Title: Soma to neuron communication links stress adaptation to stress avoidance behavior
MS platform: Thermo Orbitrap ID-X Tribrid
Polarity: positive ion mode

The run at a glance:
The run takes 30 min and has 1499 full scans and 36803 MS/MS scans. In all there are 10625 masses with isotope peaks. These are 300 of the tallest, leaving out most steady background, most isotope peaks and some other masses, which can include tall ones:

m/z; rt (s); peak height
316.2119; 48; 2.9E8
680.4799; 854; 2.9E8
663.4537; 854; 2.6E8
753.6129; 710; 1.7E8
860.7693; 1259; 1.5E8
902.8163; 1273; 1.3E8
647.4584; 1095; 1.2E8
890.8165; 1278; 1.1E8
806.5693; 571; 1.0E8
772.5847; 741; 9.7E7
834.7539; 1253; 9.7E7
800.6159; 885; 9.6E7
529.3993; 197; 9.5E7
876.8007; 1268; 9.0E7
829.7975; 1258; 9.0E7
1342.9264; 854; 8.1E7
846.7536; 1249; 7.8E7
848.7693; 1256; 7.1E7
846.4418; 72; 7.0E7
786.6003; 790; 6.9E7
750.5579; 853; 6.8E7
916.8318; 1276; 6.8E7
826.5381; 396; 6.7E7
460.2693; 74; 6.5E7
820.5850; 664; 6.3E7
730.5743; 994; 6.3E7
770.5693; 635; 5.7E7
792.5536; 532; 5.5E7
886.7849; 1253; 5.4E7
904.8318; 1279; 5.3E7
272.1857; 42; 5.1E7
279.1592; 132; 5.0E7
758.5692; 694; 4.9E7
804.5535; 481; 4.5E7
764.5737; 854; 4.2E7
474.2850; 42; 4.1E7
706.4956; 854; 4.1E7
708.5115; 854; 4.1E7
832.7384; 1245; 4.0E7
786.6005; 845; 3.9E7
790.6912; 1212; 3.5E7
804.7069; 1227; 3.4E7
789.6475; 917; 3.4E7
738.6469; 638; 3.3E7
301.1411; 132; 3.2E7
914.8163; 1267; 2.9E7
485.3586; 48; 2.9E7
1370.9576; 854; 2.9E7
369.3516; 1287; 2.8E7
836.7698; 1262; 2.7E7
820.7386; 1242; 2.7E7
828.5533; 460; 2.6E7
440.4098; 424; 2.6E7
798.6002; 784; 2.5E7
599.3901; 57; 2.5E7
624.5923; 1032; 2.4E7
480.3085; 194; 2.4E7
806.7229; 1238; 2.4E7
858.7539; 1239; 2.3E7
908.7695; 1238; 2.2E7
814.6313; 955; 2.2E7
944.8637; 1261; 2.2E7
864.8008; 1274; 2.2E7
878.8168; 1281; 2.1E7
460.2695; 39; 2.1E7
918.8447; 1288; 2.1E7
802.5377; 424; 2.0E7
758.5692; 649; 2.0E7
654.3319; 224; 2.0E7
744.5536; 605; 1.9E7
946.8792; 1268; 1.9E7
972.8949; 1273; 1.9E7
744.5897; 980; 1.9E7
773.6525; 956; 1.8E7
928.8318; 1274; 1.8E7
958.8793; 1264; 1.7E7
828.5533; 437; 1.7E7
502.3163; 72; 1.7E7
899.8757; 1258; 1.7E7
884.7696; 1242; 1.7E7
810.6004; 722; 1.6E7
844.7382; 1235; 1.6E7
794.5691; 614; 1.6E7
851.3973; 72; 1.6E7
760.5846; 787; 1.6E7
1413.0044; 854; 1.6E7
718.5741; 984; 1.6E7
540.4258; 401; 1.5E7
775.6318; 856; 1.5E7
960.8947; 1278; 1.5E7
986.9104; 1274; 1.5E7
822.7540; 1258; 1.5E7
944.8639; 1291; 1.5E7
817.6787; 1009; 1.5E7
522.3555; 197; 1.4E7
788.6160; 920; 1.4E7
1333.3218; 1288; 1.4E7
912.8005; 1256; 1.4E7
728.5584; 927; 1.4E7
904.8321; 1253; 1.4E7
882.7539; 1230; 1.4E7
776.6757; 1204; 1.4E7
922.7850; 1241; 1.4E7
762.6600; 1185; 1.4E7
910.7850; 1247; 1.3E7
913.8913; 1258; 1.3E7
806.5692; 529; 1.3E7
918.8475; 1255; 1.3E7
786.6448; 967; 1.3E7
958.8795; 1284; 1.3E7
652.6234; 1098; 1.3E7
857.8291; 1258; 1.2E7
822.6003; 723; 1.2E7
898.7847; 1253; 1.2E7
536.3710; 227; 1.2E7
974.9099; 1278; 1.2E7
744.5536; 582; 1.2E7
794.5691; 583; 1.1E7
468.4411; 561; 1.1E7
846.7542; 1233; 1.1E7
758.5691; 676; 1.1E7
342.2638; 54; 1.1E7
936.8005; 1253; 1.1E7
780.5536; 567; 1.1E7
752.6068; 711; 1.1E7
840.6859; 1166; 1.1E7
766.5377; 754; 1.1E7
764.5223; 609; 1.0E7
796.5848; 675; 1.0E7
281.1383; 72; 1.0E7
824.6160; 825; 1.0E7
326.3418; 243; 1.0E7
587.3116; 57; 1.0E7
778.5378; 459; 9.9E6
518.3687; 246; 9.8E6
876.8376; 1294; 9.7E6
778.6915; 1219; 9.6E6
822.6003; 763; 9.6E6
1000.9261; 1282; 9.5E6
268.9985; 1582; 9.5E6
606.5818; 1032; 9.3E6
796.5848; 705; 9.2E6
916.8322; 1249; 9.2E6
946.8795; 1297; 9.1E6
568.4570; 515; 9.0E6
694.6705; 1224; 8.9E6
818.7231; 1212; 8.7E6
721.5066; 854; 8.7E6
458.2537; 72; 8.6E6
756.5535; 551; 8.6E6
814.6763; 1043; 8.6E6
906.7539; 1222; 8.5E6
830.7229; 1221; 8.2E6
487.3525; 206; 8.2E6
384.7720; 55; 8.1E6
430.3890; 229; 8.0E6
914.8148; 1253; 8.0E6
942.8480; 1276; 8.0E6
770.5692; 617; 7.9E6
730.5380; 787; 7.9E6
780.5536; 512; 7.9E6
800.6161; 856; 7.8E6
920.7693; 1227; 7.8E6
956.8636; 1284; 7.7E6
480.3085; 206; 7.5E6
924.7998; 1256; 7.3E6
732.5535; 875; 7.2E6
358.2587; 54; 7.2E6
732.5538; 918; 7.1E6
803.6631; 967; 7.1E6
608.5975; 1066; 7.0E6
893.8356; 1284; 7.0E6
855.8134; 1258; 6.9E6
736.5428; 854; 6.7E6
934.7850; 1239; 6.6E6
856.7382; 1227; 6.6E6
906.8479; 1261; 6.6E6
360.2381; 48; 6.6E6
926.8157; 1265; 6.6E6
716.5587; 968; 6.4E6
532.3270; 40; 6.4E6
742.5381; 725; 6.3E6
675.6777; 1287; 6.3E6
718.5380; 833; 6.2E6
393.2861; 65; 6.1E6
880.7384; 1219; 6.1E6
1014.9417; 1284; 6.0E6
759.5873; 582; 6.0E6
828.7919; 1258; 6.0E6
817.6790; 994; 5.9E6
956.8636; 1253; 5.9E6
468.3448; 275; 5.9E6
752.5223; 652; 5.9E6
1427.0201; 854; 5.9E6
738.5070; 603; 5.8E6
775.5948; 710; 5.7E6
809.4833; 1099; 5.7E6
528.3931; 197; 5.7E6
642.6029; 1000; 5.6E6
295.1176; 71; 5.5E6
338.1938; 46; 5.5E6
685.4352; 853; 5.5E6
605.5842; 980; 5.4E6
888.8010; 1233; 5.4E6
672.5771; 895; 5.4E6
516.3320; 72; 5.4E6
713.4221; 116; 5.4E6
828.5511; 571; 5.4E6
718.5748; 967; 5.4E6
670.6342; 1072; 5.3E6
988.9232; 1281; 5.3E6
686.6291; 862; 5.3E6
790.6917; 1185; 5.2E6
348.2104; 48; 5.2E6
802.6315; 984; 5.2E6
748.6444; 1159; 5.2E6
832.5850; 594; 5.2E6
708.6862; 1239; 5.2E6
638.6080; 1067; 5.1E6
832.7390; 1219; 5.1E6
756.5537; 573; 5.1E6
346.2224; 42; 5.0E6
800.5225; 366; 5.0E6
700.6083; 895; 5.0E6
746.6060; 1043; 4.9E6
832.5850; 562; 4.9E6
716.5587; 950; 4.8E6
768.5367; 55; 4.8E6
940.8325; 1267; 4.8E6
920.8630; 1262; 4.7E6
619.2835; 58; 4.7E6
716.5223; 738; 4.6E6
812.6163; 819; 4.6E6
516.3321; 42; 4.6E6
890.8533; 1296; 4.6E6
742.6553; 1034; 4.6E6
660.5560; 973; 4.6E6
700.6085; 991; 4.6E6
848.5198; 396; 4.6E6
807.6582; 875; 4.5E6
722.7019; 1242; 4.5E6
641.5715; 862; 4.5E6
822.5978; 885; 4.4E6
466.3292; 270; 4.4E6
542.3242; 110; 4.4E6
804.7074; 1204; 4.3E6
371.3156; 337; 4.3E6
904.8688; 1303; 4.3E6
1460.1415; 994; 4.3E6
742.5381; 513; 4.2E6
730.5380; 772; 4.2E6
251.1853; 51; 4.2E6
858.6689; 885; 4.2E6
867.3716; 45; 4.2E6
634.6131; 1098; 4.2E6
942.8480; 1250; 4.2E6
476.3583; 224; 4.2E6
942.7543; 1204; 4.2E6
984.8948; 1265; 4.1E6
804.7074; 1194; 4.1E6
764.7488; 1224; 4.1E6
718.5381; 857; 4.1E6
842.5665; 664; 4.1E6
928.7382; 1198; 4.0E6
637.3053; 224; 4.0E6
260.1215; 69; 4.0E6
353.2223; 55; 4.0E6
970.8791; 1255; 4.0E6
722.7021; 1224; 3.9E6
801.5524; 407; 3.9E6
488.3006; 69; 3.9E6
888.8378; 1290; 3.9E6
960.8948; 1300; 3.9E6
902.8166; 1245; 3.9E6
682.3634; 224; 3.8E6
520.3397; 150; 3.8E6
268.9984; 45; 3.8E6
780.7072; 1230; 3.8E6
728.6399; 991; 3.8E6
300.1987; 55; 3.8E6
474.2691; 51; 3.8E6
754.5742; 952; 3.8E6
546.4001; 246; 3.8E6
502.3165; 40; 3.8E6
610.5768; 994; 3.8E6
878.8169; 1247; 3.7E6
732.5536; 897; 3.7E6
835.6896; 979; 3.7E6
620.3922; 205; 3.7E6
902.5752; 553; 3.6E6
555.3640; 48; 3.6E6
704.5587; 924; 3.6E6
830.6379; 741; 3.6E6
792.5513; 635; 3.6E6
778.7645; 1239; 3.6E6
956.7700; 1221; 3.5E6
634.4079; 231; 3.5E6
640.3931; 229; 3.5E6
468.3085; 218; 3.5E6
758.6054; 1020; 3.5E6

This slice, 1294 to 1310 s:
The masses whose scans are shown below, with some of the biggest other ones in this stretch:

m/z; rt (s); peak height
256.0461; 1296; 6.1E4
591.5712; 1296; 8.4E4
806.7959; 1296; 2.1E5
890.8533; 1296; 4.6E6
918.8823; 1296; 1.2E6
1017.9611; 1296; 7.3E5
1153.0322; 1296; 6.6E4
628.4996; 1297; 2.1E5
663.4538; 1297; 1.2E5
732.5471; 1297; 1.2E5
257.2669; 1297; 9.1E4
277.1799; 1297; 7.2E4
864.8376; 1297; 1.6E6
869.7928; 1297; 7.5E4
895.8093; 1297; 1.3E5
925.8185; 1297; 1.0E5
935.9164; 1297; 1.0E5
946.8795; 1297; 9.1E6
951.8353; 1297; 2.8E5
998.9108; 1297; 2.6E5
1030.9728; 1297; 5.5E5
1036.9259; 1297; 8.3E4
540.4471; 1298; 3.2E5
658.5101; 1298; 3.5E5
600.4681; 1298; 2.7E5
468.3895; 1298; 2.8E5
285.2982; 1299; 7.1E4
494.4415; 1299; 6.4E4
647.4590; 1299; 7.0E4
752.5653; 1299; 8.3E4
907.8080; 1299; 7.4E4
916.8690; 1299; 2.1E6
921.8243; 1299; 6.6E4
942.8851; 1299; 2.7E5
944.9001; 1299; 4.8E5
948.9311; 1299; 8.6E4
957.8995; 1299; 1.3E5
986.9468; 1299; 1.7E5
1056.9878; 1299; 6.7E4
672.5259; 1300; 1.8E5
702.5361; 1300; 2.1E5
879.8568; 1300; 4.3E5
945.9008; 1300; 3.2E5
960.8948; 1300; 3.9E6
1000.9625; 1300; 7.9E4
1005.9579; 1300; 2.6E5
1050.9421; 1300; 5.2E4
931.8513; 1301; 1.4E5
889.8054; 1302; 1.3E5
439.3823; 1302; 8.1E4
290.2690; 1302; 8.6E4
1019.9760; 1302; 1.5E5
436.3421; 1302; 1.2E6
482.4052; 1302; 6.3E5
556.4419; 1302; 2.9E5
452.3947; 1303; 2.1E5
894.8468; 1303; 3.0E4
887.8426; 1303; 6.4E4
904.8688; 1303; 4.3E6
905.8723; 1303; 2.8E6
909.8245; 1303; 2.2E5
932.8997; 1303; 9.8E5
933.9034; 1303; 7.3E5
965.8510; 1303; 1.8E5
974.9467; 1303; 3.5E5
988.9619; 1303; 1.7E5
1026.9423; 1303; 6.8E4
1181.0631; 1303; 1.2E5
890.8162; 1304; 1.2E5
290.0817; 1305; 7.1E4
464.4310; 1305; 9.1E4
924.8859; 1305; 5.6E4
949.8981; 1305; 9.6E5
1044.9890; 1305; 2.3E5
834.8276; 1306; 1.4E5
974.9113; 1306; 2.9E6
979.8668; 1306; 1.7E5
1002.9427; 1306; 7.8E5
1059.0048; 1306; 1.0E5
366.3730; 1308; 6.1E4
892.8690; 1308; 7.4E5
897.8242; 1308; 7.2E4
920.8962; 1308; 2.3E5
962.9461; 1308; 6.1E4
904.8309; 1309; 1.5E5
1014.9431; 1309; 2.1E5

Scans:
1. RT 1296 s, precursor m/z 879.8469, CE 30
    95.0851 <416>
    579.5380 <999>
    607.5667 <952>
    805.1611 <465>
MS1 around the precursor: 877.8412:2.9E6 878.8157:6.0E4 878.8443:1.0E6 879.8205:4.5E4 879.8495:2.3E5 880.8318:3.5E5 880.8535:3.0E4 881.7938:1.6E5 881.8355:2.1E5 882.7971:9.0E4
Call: Ion formula C55H111N2O5+; adduct and structure open. This ion alone may not settle the call.

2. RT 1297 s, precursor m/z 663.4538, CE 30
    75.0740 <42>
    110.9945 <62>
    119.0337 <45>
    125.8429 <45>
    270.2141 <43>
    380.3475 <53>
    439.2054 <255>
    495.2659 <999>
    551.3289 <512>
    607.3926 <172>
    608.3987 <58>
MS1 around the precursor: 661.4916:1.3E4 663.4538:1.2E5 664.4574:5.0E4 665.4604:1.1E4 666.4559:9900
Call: Likely Tris(2,4-di-tert-butylphenyl)phosphate, CC(C)(C)c1ccc(OP(=O)(Oc2ccc(C(C)(C)C)cc2C(C)(C)C)Oc2ccc(C(C)(C)C)cc2C(C)(C)C)c(C(C)(C)C)c1 (C42H63O4P, [M+H]+).
Possible structures for C42H63O4P [M+H]+ (probability): 0.79 Tris(2,4-di-tert-butylphenyl)phosphate, CC(C)(C)c1ccc(OP(=O)(Oc2ccc(C(C)(C)C)cc2C(C)(C)C)Oc2ccc(C(C)(C)C)cc2C(C)(C)C)c(C(C)(C)C)c1; 0.04 tris(3,5-ditert-butylphenyl) phosphate, CC(C)(C)c1cc(OP(=O)(Oc2cc(C(C)(C)C)cc(C(C)(C)C)c2)Oc2cc(C(C)(C)C)cc(C(C)(C)C)c2)cc(C(C)(C)C)c1; 0.17 other
Peak formulas, by exact mass: m/z 495.2659 C30H40O4P+; m/z 551.3289 C34H48O4P+

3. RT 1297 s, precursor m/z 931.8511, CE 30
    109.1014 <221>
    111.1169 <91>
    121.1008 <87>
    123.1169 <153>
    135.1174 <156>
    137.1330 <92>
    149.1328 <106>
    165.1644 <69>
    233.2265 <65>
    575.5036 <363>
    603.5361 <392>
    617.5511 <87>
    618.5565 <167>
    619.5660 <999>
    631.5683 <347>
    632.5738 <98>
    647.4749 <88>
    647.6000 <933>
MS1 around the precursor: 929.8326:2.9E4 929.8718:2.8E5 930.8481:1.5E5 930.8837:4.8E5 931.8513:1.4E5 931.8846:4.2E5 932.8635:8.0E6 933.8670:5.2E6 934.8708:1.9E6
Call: Tentative composition C59H112NO6+. The spectrum may be mixed.

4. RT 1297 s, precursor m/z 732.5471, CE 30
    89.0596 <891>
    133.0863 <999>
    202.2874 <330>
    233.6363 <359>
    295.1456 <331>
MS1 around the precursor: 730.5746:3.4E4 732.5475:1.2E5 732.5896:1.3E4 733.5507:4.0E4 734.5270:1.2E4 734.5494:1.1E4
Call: C36H78NO13+; most likely C36H74O13 as [M+NH4]+. No structure assigned.
Possible structures for C36H74O13 [M+NH4]+ (probability): 0.26 CCCCCCCCCCCCOCCOCCOCCOCCOCCOCCOCCOCCOCCOCCOCCOCCO; 0.04 CCCCCCOCCOCCOCCOCCOCCOCCOCCOCCOCCOCCOCCOCCOCCCCCC; 0.03 CCCCCCCOCCOCCOCCOCCOCCOCCOCCOCCOCCOCCOCCOCCOCCCCC; 0.67 other
Peak formulas, by exact mass: m/z 89.0596 C4H9O2+; m/z 133.0863 C6H13O3+

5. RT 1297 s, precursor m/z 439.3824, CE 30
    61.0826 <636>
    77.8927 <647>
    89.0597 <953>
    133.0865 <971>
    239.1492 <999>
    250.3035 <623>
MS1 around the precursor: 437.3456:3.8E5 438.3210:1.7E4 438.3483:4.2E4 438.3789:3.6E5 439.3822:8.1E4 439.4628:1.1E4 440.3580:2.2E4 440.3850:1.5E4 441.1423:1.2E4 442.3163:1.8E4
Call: Tentative composition C23H52NO6+. What was isolated is the M+1 isotope of that ion.

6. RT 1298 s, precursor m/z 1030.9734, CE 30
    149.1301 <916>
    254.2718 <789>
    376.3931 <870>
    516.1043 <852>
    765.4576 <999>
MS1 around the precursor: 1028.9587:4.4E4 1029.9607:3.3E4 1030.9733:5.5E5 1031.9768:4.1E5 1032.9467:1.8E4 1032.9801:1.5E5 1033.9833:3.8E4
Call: Tentative composition C66H128NO6+. Much of the strong signal is not assigned to this ion.

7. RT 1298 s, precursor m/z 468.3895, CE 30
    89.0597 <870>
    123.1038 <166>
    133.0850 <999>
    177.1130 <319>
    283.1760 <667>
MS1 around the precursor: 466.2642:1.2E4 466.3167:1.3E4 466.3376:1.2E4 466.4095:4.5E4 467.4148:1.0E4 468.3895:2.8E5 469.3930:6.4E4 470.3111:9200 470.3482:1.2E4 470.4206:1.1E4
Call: C24H54NO7+; most likely C24H50O7 as [M+NH4]+. No structure assigned.
Possible structures for C24H50O7 [M+NH4]+ (probability): 0.14 Hexaethylene glycol monododecyl ether, CCCCCCCCCCCCOCCOCCOCCOCCOCCOCCO; 0.10 CCCCCCCCCCC(C)OCCOCCOCCOCCOCCOCCO (in silico); 0.05 CC(C)CC(C)CC(CC(C)C)OCCOCCOCCOCCOCCOCCO; 0.71 other

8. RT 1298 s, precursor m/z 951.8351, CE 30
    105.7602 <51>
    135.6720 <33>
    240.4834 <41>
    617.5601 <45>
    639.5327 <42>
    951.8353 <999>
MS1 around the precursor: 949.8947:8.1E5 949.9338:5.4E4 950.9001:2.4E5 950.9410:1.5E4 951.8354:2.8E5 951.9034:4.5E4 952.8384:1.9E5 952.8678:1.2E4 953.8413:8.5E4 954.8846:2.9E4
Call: Ion formula C60H112NaO6+; adduct and structure open. This ion alone may not settle the call.

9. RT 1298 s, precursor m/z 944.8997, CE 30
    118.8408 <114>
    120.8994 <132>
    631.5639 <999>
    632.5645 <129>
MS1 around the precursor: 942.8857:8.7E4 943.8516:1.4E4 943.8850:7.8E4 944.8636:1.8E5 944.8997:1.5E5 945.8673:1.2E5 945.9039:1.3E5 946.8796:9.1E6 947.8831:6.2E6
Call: [M+NH4]+ of C61H114O5; a weak lead is 3,4,5-trioctadecoxybenzoic acid, CCCCCCCCCCCCCCCCCCOc1cc(C(=O)O)cc(OCCCCCCCCCCCCCCCCCC)c1OCCCCCCCCCCCCCCCCCC or something close to it. The spectrum may be mixed.
Peak formulas, by exact mass: m/z 631.5639 C41H75O4+

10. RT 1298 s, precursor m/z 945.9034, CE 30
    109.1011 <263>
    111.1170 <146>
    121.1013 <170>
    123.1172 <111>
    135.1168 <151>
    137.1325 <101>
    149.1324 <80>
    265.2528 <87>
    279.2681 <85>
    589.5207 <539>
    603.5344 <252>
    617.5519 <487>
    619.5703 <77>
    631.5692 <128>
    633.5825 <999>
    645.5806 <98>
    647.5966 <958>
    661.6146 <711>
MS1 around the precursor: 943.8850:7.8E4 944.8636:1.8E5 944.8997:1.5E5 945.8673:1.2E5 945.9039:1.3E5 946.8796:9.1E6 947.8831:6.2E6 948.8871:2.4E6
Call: Tentative composition C61H118NO5+.

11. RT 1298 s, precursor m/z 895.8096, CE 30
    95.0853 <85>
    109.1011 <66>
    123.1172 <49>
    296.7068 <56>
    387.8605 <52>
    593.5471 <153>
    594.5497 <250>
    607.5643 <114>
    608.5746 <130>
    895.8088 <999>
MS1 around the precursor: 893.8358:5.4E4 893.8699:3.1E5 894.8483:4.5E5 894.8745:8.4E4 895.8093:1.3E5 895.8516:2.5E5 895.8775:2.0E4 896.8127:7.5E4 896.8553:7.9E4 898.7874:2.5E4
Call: Tentative composition C57H108NaO5+. Class: Glycerolipids. This ion alone may not settle the call. The spectrum may be mixed.
Peak formulas, by exact mass: m/z 95.0853 C7H11+; m/z 109.1011 C8H13+; m/z 123.1172 C9H15+; m/z 593.5471 C36H74NaO4+; m/z 895.8088 C57H108NaO5+ (precursor)

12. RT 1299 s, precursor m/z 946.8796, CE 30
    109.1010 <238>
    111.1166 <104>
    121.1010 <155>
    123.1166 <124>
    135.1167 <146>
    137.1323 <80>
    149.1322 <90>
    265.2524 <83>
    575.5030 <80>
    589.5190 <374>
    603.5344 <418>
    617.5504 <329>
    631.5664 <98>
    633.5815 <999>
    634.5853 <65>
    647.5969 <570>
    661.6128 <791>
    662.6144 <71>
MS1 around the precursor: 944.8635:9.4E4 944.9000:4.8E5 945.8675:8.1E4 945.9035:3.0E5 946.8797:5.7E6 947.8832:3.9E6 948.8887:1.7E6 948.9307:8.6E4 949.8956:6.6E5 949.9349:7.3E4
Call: Lipid: TG 57:2 (C60H112O6, [M+NH4]+).
Peak formulas, by exact mass: m/z 109.1010 C8H13+; m/z 111.1166 C8H15+; m/z 121.1010 C9H13+; m/z 123.1166 C9H15+; m/z 135.1167 C10H15+; m/z 137.1323 C10H17+; m/z 149.1322 C11H17+; m/z 265.2524 C18H33O+; m/z 575.5030 C37H67O4+; m/z 589.5190 C38H69O4+; m/z 603.5344 C39H71O4+; m/z 617.5504 C40H73O4+; m/z 631.5664 C41H75O4+; m/z 633.5815 C41H77O4+; m/z 647.5969 C42H79O4+; m/z 661.6128 C43H81O4+

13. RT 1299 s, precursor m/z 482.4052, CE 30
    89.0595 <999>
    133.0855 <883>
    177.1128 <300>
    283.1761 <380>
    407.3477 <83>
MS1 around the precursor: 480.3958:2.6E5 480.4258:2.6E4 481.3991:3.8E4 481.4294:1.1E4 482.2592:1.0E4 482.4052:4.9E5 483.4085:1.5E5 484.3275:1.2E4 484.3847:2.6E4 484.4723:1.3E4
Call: [M+NH4]+ of C25H52O7; a weak lead is CCCCCCCCCCCCCOCCOCCOCCOCCOCCOCCO or something close to it. Class: Organooxygen compounds.
Possible structures for C25H52O7 [M+NH4]+ (probability): 0.32 CCCCCCCCCCCCCOCCOCCOCCOCCOCCOCCO; 0.68 other

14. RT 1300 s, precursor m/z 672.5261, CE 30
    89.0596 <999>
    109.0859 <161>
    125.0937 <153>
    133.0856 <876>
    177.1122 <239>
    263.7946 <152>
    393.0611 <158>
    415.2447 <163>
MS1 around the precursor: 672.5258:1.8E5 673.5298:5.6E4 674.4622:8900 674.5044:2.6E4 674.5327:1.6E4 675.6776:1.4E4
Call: [M+NH4]+ of C34H70O11; a weak lead is CCCCCCCCCCCCCCOCCOCCOCCOCCOCCOCCOCCOCCOCCOCCO or something close to it.
Peak formulas, by exact mass: m/z 89.0596 C4H9O2+; m/z 133.0856 C6H13O3+; m/z 177.1122 C8H17O4+

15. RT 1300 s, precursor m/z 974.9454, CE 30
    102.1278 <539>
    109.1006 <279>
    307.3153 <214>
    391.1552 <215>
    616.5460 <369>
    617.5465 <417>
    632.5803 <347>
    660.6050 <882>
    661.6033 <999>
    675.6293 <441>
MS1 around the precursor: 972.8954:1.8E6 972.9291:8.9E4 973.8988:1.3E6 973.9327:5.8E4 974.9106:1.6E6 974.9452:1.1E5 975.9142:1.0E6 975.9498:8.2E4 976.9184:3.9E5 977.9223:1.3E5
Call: Fragments with one fitting formula: 109.1006 C8H13+, 102.1278 C6H16N+. The spectrum may be mixed.

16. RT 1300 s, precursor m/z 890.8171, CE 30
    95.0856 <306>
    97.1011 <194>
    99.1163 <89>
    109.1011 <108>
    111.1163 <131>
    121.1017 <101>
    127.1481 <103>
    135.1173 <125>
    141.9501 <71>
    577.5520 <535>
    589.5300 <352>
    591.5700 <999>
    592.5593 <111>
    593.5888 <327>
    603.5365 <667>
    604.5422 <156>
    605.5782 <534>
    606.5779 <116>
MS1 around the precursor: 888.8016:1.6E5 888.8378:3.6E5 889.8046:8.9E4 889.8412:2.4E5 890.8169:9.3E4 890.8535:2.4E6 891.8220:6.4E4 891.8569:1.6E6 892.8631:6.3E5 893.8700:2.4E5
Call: C56H108NO6+; most likely C56H104O6 as [M+NH4]+. No structure assigned. The spectrum may be mixed.

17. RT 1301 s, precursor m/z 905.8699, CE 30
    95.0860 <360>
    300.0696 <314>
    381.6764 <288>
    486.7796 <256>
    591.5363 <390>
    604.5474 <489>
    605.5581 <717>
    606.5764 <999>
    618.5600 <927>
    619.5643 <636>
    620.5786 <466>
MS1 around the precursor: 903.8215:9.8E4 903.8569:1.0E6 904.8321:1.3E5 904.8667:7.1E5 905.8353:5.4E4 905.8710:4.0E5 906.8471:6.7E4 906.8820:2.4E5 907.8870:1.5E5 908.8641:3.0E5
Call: Tentative composition C58H114NO5+. What was isolated is the M+1 isotope of that ion.

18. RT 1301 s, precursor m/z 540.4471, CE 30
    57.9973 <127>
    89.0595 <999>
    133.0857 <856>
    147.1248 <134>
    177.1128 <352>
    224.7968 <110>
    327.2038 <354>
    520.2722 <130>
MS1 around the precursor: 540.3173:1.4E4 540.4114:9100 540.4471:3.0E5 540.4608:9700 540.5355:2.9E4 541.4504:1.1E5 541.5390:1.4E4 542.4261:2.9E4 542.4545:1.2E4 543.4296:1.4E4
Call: [M+NH4]+ of C28H58O8; a weak lead is CCCCCCCCCCCCCCOCCOCCOCCOCCOCCOCCOCCO or something close to it.

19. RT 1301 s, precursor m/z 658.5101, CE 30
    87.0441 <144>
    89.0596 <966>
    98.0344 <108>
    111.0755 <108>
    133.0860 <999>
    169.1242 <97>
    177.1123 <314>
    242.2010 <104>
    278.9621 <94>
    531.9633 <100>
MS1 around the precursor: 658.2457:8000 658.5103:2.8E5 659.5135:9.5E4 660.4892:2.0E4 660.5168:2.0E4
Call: C33H72NO11+; most likely C33H68O11 as [M+NH4]+. No structure assigned.
Possible structures for C33H68O11 [M+NH4]+ (probability): 0.23 C13-Alcohol-10-ethoxylate, CCCCCCCCCCCCCOCCOCCOCCOCCOCCOCCOCCOCCOCCOCCO; 0.20 CCCCCCCCCCCC(C)OCCOCCOCCOCCOCCOCCOCCOCCOCCOCCO; 0.05 CC(C)CCCCCCCCCCOCCOCCOCCOCCOCCOCCOCCOCCOCCOCCO; 0.52 other
Peak formulas, by exact mass: m/z 87.0441 C4H7O2+; m/z 89.0596 C4H9O2+; m/z 133.0860 C6H13O3+; m/z 177.1123 C8H17O4+

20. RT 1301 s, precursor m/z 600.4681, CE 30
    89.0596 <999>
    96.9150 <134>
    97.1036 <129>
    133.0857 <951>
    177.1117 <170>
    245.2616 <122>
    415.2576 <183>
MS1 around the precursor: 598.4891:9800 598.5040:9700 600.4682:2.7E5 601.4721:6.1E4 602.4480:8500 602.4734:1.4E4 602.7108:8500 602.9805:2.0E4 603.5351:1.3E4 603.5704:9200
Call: Likely Polidocanol, CCCCCCCCCCCCOCCOCCOCCOCCOCCOCCOCCOCCOCCO or a close isomer (C30H62O10, [M+NH4]+).
Peak formulas, by exact mass: m/z 89.0596 C4H9O2+; m/z 133.0857 C6H13O3+; m/z 177.1117 C8H17O4+

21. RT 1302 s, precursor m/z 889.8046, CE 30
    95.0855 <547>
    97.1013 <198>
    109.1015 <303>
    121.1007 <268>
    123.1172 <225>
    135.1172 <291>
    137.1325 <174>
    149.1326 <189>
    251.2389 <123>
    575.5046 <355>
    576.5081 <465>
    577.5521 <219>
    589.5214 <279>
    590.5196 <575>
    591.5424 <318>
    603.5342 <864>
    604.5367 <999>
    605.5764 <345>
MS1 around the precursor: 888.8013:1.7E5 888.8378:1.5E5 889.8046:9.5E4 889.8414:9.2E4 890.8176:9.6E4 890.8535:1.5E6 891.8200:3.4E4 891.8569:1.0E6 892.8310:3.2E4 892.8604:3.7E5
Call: Ion formula C56H106NO6+; adduct and structure open. What was isolated is the M+1 isotope of that ion.

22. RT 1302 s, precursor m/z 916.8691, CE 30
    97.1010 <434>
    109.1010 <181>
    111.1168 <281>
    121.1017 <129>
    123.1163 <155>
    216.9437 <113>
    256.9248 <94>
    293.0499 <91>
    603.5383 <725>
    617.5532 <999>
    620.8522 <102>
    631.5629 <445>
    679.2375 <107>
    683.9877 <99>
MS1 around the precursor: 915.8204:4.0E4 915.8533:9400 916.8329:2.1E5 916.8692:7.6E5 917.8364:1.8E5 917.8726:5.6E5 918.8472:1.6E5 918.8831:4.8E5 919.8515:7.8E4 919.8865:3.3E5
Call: Ion formula C59H114NO5+; adduct and structure open. This scan alone may not settle the call.

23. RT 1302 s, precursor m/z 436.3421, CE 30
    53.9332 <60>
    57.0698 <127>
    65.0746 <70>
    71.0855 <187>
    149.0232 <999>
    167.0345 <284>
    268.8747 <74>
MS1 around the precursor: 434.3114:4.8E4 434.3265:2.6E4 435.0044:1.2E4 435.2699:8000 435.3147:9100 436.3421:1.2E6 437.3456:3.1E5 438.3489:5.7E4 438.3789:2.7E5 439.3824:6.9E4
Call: C26H46NO4+; most likely C26H42O4 as [M+NH4]+. No structure assigned. Class: Benzene and substituted derivatives.
Possible structures for C26H42O4 [M+NH4]+ (probability): 0.11 Dinonyl phthalate, CCCCCCCCCOC(=O)c1ccccc1C(=O)OCCCCCCCCC; 0.05 Octyl decyl phthalate, CCCCCCCCCCOC(=O)c1ccccc1C(=O)OCCCCCCCC; 0.04 1-O-heptyl 2-O-undecyl benzene-1,2-dicarboxylate, CCCCCCCCCCCOC(=O)c1ccccc1C(=O)OCCCCCCC; 0.03 bis(2-ethylheptyl) benzene-1,2-dicarboxylate, CCCCCC(CC)COC(=O)c1ccccc1C(=O)OCC(CC)CCCCC; 0.77 other
Peak formulas, by exact mass: m/z 57.0698 C4H9+; m/z 71.0855 C5H11+; m/z 149.0232 C8H5O3+; m/z 167.0345 C8H7O4+

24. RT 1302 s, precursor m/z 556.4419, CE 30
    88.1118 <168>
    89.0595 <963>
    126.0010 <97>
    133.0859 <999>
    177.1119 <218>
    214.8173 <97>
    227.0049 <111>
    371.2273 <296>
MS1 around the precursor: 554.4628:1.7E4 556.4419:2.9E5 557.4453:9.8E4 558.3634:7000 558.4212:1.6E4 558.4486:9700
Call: Likely Octaethylene glycol monododecyl ether, CCCCCCCCCCCCOCCOCCOCCOCCOCCOCCOCCOCCO or a close isomer (C28H58O9, [M+NH4]+).
Peak formulas, by exact mass: m/z 89.0595 C4H9O2+; m/z 133.0859 C6H13O3+; m/z 177.1119 C8H17O4+; m/z 371.2273 C16H35O9+

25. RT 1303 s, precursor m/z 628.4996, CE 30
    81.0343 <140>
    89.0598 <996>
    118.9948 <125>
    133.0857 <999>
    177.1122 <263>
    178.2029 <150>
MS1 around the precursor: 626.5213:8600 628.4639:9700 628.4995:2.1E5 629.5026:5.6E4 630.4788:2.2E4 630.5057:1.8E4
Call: [M+NH4]+ of C32H66O10; a weak lead is CCCCCCCCCCCCCCOCCOCCOCCOCCOCCOCCOCCOCCOCCO or something close to it. Class: Organooxygen compounds.
Peak formulas, by exact mass: m/z 81.0343 C5H5O+; m/z 89.0598 C4H9O2+; m/z 133.0857 C6H13O3+; m/z 177.1122 C8H17O4+

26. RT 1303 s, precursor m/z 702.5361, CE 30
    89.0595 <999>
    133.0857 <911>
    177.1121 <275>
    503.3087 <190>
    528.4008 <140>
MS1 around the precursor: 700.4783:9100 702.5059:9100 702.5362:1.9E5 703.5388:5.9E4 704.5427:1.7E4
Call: Tentative composition C35H76NO12+.
Possible structures for C35H72O12 [M+NH4]+ (probability): 0.41 CCCCCCCCCCCCCOCCOCCOCCOCCOCCOCCOCCOCCOCCOCCOCCO; 0.59 other
Peak formulas, by exact mass: m/z 89.0595 C4H9O2+; m/z 133.0857 C6H13O3+; m/z 177.1121 C8H17O4+

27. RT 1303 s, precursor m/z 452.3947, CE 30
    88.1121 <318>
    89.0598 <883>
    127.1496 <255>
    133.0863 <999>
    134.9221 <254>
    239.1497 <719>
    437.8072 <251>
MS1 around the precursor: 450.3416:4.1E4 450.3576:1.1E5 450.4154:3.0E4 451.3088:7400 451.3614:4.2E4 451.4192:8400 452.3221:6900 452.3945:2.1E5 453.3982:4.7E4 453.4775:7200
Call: Tentative composition C24H54NO6+. Class: Organooxygen compounds.

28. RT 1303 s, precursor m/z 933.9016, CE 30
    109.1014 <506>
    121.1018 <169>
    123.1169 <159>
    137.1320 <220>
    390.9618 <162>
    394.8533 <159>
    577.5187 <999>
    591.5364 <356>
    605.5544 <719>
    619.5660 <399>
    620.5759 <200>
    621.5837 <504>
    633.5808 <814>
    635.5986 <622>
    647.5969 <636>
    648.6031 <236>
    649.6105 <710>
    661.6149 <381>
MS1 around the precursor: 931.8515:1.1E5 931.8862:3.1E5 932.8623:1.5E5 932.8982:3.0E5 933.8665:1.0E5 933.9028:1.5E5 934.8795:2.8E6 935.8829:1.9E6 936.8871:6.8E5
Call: Fragments with one fitting formula: 137.1320 C10H17+, 123.1169 C9H15+, 109.1014 C8H13+.

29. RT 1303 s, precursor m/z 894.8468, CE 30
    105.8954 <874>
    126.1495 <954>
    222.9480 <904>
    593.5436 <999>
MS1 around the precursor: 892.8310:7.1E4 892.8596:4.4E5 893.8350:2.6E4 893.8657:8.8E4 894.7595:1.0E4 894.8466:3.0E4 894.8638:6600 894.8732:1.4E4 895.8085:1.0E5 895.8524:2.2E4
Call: Ion formula C56H112NO6+; adduct and structure open. This scan alone may not settle the call. Much of the strong signal is not assigned to this ion. The spectrum may be mixed.

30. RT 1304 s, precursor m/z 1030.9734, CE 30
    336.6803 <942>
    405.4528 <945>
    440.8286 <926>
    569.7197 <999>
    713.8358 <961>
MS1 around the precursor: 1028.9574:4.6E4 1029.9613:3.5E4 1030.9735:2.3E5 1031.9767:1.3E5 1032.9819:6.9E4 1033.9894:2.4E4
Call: Tentative composition C66H128NO6+. Much of the strong signal is not assigned to this ion.

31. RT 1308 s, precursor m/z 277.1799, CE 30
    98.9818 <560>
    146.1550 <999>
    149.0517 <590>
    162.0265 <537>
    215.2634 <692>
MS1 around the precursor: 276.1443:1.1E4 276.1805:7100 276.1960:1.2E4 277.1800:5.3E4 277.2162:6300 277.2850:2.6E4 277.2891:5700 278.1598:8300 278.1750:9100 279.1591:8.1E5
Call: Tentative composition C17H25O3+. This ion alone may not settle the call. Much of the strong signal is not assigned to this ion.

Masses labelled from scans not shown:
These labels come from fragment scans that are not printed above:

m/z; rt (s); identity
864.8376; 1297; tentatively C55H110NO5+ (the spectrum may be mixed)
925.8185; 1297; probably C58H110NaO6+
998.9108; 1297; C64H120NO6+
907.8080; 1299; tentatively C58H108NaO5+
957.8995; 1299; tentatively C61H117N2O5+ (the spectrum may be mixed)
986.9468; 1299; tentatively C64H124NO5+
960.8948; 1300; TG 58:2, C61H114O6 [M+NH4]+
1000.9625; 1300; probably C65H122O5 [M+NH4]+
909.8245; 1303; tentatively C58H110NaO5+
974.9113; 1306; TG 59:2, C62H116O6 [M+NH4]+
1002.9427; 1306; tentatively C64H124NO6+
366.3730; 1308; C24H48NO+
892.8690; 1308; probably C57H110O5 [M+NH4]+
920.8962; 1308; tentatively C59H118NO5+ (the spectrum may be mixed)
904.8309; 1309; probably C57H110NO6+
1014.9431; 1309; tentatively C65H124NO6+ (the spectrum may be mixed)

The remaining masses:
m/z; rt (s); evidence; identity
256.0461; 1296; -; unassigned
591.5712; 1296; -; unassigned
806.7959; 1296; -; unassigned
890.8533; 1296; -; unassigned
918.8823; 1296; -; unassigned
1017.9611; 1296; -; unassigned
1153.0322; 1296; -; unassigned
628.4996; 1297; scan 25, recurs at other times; tentatively CCCCCCCCCCCCCCOCCOCCOCCOCCOCCOCCOCCOCCOCCO or an isomer, C32H66O10 [M+NH4]+, usually a lab contaminant (perhaps background, or a peak's tail)
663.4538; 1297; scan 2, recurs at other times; likely Tris(2,4-di-tert-butylphenyl)phosphate, C42H63O4P [M+H]+, usually a lab contaminant (perhaps background, or a peak's tail)
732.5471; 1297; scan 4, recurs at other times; probably C36H74O13 [M+NH4]+ (perhaps background, or a peak's tail)
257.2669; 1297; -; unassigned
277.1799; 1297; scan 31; tentatively C17H25O3+ (the spectrum may be mixed)
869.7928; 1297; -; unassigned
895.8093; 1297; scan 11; tentatively C57H108NaO5+ (the spectrum may be mixed)
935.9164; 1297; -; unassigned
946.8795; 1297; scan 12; TG 57:2, C60H112O6 [M+NH4]+
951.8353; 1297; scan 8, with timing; probably [M+Na]+ of the molecule that gives 946.8795 (TG 57:2)
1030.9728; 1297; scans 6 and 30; tentatively C66H128NO6+ (the spectrum may be mixed)
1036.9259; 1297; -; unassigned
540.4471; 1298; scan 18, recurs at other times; tentatively CCCCCCCCCCCCCCOCCOCCOCCOCCOCCOCCOCCO or an isomer, C28H58O8 [M+NH4]+, usually a lab contaminant (perhaps background, or a peak's tail)
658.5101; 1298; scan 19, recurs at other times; probably C33H68O11 [M+NH4]+ (perhaps background, or a peak's tail)
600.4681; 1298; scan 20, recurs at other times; likely Polidocanol or an isomer, C30H62O10 [M+NH4]+, usually a lab contaminant (perhaps background, or a peak's tail)
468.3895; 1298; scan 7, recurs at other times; probably C24H50O7 [M+NH4]+ (perhaps background, or a peak's tail)
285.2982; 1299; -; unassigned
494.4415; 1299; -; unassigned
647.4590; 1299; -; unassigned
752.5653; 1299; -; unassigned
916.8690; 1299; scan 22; probably C59H114NO5+
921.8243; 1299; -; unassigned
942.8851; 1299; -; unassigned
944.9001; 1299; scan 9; tentatively 3,4,5-trioctadecoxybenzoic acid or an isomer, C61H114O5 [M+NH4]+ (the spectrum may be mixed)
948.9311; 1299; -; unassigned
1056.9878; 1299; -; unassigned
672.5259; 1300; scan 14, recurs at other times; tentatively CCCCCCCCCCCCCCOCCOCCOCCOCCOCCOCCOCCOCCOCCOCCO or an isomer, C34H70O11 [M+NH4]+, usually a lab contaminant (perhaps background, or a peak's tail)
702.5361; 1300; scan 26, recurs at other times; tentatively C35H76NO12+ (perhaps background, or a peak's tail)
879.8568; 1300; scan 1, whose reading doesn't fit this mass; unassigned
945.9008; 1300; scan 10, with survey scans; probably an isotope peak of 944.9001
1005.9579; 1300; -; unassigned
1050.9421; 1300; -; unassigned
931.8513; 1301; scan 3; perhaps an isotope peak of C59H112NO6+
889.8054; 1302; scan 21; perhaps an isotope peak of C56H106NO6+
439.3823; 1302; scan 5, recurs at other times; perhaps an isotope peak of C23H52NO6+ (perhaps background, or a peak's tail)
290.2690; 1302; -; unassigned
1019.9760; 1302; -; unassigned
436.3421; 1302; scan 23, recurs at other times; probably C26H42O4 [M+NH4]+ (perhaps background, or a peak's tail)
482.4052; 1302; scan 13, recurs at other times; tentatively CCCCCCCCCCCCCOCCOCCOCCOCCOCCOCCO or an isomer, C25H52O7 [M+NH4]+, usually a lab contaminant (perhaps background, or a peak's tail)
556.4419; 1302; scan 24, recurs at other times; likely Octaethylene glycol monododecyl ether or an isomer, C28H58O9 [M+NH4]+, usually a lab contaminant (perhaps background, or a peak's tail)
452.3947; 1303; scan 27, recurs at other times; tentatively C24H54NO6+ (perhaps background, or a peak's tail)
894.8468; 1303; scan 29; probably C56H112NO6+ (the spectrum may be mixed)
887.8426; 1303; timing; probably [M+H]+ of the molecule that gives 909.8245 (tentatively C58H110O5)
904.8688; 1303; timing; probably [M+NH4]+ of the molecule that gives 909.8245 (tentatively C58H110O5)
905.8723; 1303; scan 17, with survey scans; probably an isotope peak of 904.8688
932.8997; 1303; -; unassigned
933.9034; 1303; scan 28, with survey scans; probably an isotope peak of 932.8997
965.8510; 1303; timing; probably [M+Na]+ of the molecule that gives 960.8948 (TG 58:2)
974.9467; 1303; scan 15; unassigned
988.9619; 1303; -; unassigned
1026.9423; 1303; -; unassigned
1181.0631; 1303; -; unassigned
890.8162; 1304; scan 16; probably C56H104O6 [M+NH4]+ (the spectrum may be mixed)
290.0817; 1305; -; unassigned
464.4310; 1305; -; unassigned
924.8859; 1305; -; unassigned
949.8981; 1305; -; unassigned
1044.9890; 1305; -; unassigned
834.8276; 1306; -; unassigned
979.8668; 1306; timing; probably [M+Na]+ of the molecule that gives 974.9113 (TG 59:2)
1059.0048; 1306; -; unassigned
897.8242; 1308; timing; probably [M+Na]+ of the molecule that gives 892.8690 (C57H110O5)
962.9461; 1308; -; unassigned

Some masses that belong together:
- At 1297 s, 2 masses probably come from one molecule, TG 57:2 (C60H112O6): 946.8795 [M+NH4]+ and 951.8353 [M+Na]+.
- At 1300 s, 2 masses probably come from one molecule, TG 58:2 (C61H114O6): 960.8948 [M+NH4]+ and 965.8510 [M+Na]+.
- At 1303 s, 3 masses probably come from one molecule, C58H110O5: 909.8245 [M+Na]+, 887.8426 [M+H]+ and 904.8688 [M+NH4]+.
- At 1306 s, 2 masses probably come from one molecule, TG 59:2 (C62H116O6): 974.9113 [M+NH4]+ and 979.8668 [M+Na]+.
- At 1308 s, 2 masses probably come from one molecule, C57H110O5: 892.8690 [M+NH4]+ and 897.8242 [M+Na]+.